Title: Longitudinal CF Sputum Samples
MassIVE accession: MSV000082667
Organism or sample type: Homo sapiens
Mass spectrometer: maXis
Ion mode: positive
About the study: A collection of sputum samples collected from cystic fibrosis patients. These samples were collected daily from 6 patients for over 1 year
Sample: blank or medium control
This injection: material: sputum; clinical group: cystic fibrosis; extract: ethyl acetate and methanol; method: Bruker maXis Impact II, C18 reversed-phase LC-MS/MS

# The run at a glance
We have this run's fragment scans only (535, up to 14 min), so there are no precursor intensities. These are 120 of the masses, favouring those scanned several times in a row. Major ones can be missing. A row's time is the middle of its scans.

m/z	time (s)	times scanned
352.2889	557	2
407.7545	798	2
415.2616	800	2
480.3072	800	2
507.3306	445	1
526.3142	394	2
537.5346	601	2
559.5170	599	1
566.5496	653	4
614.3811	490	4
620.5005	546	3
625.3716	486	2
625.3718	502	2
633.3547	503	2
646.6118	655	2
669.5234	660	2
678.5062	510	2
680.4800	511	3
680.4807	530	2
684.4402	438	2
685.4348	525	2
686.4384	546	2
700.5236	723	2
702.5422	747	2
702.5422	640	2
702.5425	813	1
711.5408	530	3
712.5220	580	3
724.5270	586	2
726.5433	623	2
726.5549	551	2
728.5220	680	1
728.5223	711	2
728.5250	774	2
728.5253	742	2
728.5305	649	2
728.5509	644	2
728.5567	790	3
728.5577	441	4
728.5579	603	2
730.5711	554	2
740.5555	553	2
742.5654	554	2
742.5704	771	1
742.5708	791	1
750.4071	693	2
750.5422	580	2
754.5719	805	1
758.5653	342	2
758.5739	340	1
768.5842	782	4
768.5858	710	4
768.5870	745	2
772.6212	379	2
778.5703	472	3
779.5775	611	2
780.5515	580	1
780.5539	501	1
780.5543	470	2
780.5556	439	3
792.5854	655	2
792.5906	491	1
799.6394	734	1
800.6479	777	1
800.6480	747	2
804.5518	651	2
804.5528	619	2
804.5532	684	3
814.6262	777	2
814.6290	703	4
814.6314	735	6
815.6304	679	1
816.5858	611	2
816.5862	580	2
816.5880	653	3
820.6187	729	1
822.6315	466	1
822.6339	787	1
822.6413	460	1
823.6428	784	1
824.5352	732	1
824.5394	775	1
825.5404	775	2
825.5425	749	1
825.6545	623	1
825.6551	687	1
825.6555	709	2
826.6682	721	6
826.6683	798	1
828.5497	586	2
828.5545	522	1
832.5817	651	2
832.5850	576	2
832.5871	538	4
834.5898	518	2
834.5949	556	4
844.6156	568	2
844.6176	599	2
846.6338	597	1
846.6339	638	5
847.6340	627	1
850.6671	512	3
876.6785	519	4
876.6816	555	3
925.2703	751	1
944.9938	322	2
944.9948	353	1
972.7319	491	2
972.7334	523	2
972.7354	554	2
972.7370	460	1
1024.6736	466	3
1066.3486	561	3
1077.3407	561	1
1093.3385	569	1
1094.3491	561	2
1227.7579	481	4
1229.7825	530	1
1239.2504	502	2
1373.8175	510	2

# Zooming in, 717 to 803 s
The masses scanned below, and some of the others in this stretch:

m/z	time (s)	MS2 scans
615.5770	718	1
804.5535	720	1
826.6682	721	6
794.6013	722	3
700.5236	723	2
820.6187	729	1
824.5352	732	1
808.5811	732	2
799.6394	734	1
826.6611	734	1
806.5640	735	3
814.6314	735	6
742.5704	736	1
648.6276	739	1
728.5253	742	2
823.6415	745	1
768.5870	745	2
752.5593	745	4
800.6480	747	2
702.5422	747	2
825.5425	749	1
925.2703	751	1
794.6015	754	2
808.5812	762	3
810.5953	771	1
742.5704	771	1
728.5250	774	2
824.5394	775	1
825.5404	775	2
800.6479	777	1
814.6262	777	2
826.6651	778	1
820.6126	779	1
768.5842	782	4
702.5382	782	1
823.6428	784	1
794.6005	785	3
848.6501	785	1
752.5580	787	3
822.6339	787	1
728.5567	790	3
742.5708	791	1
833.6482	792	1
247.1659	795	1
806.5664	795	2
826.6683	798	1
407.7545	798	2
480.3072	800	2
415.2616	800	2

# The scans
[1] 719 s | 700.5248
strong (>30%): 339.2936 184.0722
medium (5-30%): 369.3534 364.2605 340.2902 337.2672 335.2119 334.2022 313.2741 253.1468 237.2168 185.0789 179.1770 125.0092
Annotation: Best ion formula, uncertain: C39H75NO7P+. Class: Glycerophospholipids.
Peaks:
  369.3534 C27H45+
  334.2022 C19H28NO4+
  313.2741 C19H37O3+
  185.0789 C9H13O4+

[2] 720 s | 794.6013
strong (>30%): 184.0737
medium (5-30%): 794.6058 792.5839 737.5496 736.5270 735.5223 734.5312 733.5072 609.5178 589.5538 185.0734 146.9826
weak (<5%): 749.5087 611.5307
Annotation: Likely the lipid PC O-38:5 (C46H84NO7P, [M+H]+).
Peaks:
  794.6058 C46H85NO7P+ precursor
  737.5496 C43H78O7P+
  589.5538 C39H73O3+

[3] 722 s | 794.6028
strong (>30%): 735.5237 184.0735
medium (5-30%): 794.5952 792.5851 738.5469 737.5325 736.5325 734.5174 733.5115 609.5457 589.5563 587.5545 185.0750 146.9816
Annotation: A weak lead: PC O-38:5, C46H84NO7P, [M+H]+. A better scan would help confirm this.
Peaks:
  794.5952 C46H85NO7P+ precursor
  738.5469 C42H77NO7P+
  736.5325 C42H75NO7P+
  735.5237 C43H76O7P+
  589.5563 C39H73O3+

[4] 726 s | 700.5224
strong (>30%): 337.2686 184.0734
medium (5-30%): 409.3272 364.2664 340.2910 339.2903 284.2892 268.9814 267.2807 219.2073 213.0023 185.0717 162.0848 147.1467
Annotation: Composition C39H75NO7P+; not identified further. Class: Glycerophospholipids. A better scan would help confirm this.
Peaks:
  409.3272 C25H45O4+
  339.2903 C21H39O3+

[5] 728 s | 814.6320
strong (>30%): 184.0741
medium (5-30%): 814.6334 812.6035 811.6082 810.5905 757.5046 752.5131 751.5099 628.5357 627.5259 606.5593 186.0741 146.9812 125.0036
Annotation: Likely the lipid PC 38:2 (C46H88NO8P, [M+H]+).
Peaks:
  814.6334 C46H89NO8P+ precursor
  628.5357 C37H75NO4P+
  606.5593 C35H77NO4P+
  186.0741 C8H12NO4+

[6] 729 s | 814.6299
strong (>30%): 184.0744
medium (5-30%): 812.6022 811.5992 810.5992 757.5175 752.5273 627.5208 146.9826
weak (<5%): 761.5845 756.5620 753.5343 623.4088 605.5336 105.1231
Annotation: Likely the lipid PC 38:2 (C46H88NO8P, [M+H]+).

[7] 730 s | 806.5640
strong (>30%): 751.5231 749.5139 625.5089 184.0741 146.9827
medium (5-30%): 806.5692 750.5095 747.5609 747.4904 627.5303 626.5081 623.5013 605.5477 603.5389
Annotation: A weak lead: PC 38:6, C46H80NO8P, [M+H]+.
Peaks:
  806.5692 C46H81NO8P+ precursor
  751.5231 C43H76O8P+
  750.5095 C42H73NO8P+
  749.5139 C43H74O8P+
  747.4904 C43H72O8P+
  605.5477 C39H73O4+

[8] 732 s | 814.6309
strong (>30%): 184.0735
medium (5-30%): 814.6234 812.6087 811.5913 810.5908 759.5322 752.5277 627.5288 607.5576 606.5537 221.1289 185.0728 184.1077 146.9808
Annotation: Likely the lipid PC 38:2 (C46H88NO8P, [M+H]+).
Peaks:
  814.6234 C46H89NO8P+ precursor
  606.5537 C35H77NO4P+
  221.1289 C10H22O3P+
  184.1077 C6H19NO3P+

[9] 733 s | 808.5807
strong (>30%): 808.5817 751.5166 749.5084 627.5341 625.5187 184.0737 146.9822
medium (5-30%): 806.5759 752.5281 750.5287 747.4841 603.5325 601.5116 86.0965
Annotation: Likely the lipid PC 38:5 (C46H82NO8P, [M+H]+). A better scan would help confirm this.
Peaks:
  749.5084 C43H74O8P+
  627.5341 C41H71O4+
  603.5325 C39H71O4+
  86.0965 C5H12N+

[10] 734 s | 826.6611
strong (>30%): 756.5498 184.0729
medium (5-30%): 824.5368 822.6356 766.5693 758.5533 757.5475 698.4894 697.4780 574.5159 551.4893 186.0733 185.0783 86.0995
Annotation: Best ion formula, uncertain: C48H93NO7P+. A better scan would help confirm this. Much of the strong signal is not assigned to this ion.

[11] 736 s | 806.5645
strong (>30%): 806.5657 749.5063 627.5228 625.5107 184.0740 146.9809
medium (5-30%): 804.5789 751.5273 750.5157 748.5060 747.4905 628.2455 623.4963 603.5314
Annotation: Best ion formula, uncertain: C46H81NO8P+. Class: Glycerophospholipids.
Peaks:
  806.5657 C46H81NO8P+ precursor
  751.5273 C43H76O8P+
  749.5063 C43H74O8P+
  747.4905 C43H72O8P+
  603.5314 C39H71O4+

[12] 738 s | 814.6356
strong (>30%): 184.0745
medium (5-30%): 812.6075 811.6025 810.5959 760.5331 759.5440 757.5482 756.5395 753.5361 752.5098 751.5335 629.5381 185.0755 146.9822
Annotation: Likely the lipid PC 38:2 (C46H88NO8P, [M+H]+). A better scan would help confirm this.

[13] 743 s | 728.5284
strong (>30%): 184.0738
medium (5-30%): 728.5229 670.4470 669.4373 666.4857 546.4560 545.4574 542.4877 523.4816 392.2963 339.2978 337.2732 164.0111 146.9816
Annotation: Ion C40H75NO8P+, likely [M+H]+ of C40H74NO8P; structure open. Class: Glycerophospholipids. A better scan would help confirm this.
Peaks:
  728.5229 C40H75NO8P+ precursor
  670.4470 C36H65NO8P+
  666.4857 C38H69NO6P+
  545.4574 C35H61O4+
  523.4816 C37H63O+
  337.2732 C21H37O3+

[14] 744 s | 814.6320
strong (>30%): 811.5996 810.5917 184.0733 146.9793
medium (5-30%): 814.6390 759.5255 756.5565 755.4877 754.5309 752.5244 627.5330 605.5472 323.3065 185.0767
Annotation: Best ion formula, uncertain: C46H89NO8P+.

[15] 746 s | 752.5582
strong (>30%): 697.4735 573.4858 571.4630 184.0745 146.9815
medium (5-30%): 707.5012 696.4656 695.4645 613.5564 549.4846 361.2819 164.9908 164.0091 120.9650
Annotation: Best ion formula, uncertain: C43H79NO7P+. A better scan would help confirm this. Much of the strong signal is not assigned to this ion.

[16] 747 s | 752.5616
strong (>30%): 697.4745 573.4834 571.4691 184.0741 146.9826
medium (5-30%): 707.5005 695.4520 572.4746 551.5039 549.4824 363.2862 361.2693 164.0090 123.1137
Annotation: Best ion formula, uncertain: C43H79NO7P+. A better scan would help confirm this.
Peaks:
  707.5005 C41H72O7P+
  573.4834 C37H65O4+
  571.4691 C37H63O4+
  551.5039 C35H67O4+
  363.2862 C23H39O3+
  164.0090 C4H7NO4P+

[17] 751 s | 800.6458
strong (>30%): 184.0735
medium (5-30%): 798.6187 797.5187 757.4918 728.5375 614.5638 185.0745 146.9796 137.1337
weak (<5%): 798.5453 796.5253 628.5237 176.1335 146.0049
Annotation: Likely the lipid PC O-38:2 (C46H90NO7P, [M+H]+). A better scan would help confirm this.
Peaks:
  614.5638 C37H77NO3P+

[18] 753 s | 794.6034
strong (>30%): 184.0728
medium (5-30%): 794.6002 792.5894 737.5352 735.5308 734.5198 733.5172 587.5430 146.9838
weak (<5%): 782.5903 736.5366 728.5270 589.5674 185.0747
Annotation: Ion C46H85NO7P+, likely [M+H]+ of C46H84NO7P; structure open. Class: Glycerophospholipids.
Peaks:
  794.6002 C46H85NO7P+ precursor
  735.5308 C43H76O7P+
  587.5430 C39H71O3+

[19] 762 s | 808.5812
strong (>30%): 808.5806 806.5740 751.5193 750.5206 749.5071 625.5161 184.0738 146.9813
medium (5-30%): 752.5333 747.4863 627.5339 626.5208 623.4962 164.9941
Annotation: Composition C46H83NO8P+; not identified further. Class: Glycerophospholipids.
Peaks:
  751.5193 C43H76O8P+
  749.5071 C43H74O8P+
  627.5339 C41H71O4+
  626.5208 C37H73NO4P+
  164.9941 C4H6O5P+

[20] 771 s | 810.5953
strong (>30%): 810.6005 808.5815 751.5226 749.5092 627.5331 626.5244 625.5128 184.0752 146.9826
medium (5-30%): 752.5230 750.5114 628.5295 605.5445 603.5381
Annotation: Likely the lipid PC 38:4 (C46H84NO8P, [M+H]+).
Peaks:
  810.6005 C46H85NO8P+ precursor
  752.5230 C42H75NO8P+
  751.5226 C43H76O8P+
  628.5295 C40H70NO4+
  627.5331 C41H71O4+
  603.5381 C39H71O4+

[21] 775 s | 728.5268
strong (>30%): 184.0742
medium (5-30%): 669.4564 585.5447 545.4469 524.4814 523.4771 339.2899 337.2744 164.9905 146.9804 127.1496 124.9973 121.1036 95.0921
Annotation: Ion C40H75NO8P+, likely [M+H]+ of C40H74NO8P; structure open. Class: Glycerophospholipids. A better scan would help confirm this.
Peaks:
  585.5447 C36H73O5+
  524.4814 C36H62NO+
  339.2899 C21H39O3+
  337.2744 C21H37O3+

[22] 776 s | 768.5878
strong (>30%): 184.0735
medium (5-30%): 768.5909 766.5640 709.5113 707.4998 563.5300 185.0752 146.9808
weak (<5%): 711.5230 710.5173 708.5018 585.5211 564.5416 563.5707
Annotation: Ion C44H83NO7P+, likely [M+H]+ of C44H82NO7P; structure open. Class: Glycerophospholipids. A better scan would help confirm this.
Peaks:
  768.5909 C44H83NO7P+ precursor
  709.5113 C41H74O7P+

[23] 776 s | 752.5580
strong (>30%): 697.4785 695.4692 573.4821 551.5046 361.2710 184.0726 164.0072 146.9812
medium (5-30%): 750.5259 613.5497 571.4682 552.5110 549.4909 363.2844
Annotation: Composition C43H79NO7P+; not identified further. Class: Glycerophospholipids. A better scan would help confirm this.
Peaks:
  571.4682 C37H63O4+
  552.5110 C38H66NO+
  361.2710 C23H37O3+

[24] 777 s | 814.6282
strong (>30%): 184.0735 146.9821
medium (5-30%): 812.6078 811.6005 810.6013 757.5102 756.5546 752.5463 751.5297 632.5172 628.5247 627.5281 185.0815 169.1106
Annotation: A weak lead: PC 38:2, C46H88NO8P, [M+H]+.
Peaks:
  756.5546 C42H79NO8P+
  185.0815 C9H13O4+

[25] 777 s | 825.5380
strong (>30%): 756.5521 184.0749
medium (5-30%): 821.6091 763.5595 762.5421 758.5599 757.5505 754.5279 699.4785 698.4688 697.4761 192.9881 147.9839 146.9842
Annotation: A weak lead: PC 36:7;O2, C44H74NO10P, [M+NH4]+.
Peaks:
  192.9881 C5H6O6P+

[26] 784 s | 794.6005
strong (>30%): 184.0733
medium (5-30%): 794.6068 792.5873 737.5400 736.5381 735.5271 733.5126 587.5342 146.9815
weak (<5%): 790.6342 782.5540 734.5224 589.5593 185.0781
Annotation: Ion C46H85NO7P+, likely [M+H]+ of C46H84NO7P; structure open. Class: Glycerophospholipids. A better scan would help confirm this.
Peaks:
  794.6068 C46H85NO7P+ precursor
  737.5400 C43H78O7P+
  735.5271 C43H76O7P+
  589.5593 C39H73O3+

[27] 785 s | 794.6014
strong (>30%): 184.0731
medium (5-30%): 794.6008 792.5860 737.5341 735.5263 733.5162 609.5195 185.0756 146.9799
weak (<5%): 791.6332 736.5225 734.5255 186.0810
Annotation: Ion C46H85NO7P+, likely [M+H]+ of C46H84NO7P; structure open. Class: Glycerophospholipids. A better scan would help confirm this.
Peaks:
  794.6008 C46H85NO7P+ precursor
  735.5263 C43H76O7P+

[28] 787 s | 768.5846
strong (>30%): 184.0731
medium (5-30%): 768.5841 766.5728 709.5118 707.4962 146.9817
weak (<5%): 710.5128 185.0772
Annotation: Likely the lipid PC O-36:4 (C44H82NO7P, [M+H]+). A better scan would help confirm this.
Peaks:
  768.5841 C44H83NO7P+ precursor
  709.5118 C41H74O7P+

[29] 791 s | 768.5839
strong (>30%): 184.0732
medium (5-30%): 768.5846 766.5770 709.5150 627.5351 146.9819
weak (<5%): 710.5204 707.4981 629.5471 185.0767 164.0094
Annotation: Likely the lipid PC O-36:4 (C44H82NO7P, [M+H]+).
Peaks:
  768.5846 C44H83NO7P+ precursor
  709.5150 C41H74O7P+
  629.5471 C41H73O4+
  627.5351 C41H71O4+

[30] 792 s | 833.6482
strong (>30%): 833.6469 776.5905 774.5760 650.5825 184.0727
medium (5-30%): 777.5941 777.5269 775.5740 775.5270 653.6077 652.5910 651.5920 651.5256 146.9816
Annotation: Composition C47H91N2NaO6P+; not identified further.
Peaks:
  833.6469 C47H91N2NaO6P+ precursor
  776.5905 C44H84NNaO6P+
  775.5740 C43H81N2NaO6P+
  774.5760 C44H82NNaO6P+

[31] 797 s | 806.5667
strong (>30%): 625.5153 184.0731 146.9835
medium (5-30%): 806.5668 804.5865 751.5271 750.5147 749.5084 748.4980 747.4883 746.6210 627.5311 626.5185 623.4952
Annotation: A weak lead: PC 38:6, C46H80NO8P, [M+H]+.
Peaks:
  806.5668 C46H81NO8P+ precursor
  751.5271 C43H76O8P+
  749.5084 C43H74O8P+
  747.4883 C43H72O8P+
  627.5311 C41H71O4+

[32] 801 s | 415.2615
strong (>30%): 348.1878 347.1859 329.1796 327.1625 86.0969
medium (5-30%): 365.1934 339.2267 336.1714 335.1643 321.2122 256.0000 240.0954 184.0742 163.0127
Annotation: Not annotated.

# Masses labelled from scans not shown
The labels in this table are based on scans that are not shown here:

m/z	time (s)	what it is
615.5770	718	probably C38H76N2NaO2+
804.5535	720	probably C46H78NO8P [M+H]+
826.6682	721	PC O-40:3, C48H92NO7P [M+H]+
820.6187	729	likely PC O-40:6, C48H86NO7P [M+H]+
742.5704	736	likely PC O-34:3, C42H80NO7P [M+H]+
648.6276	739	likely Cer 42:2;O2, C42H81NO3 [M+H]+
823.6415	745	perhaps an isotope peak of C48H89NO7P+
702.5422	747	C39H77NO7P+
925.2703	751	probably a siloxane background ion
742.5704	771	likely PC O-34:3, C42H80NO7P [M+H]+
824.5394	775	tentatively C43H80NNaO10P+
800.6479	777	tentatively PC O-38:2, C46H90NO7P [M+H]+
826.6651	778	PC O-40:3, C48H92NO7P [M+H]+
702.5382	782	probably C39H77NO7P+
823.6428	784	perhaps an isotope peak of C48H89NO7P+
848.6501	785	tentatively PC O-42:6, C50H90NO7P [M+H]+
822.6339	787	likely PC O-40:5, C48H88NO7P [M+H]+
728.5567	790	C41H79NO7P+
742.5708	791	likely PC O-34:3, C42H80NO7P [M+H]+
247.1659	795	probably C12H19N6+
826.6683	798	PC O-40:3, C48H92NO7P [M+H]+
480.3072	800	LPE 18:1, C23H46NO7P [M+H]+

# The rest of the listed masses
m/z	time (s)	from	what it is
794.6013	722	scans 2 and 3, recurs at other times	likely PC O-38:5, C46H84NO7P [M+H]+ (perhaps background, or a peak's tail)
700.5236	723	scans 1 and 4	tentatively C39H75NO7P+
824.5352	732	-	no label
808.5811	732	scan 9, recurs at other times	likely PC 38:5, C46H82NO8P [M+H]+ (perhaps background, or a peak's tail)
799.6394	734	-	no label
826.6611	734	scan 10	tentatively C48H93NO7P+ (the spectrum may be mixed)
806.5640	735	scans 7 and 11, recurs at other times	tentatively PC 38:6, C46H80NO8P [M+H]+ (perhaps background, or a peak's tail)
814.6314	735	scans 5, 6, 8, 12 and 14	likely PC 38:2, C46H88NO8P [M+H]+
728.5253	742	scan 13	probably C40H74NO8P [M+H]+
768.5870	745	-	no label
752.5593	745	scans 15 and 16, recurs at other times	tentatively C43H79NO7P+ (the spectrum may be mixed) (perhaps background, or a peak's tail)
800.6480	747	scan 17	likely PC O-38:2, C46H90NO7P [M+H]+
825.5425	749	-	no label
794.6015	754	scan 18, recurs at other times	probably C46H84NO7P [M+H]+ (perhaps background, or a peak's tail)
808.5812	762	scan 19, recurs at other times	C46H83NO8P+ (perhaps background, or a peak's tail)
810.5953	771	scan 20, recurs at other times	likely PC 38:4, C46H84NO8P [M+H]+ (perhaps background, or a peak's tail)
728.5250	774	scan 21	probably C40H74NO8P [M+H]+
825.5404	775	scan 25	tentatively PC 36:7;O2, C44H74NO10P [M+NH4]+
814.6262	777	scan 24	tentatively PC 38:2, C46H88NO8P [M+H]+
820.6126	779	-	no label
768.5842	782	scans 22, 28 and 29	likely PC O-36:4, C44H82NO7P [M+H]+
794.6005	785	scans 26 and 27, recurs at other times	probably C46H84NO7P [M+H]+ (perhaps background, or a peak's tail)
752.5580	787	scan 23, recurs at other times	probably C43H79NO7P+ (perhaps background, or a peak's tail)
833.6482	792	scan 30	C47H91N2NaO6P+
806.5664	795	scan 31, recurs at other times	tentatively PC 38:6, C46H80NO8P [M+H]+ (perhaps background, or a peak's tail)
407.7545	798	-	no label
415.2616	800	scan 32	no label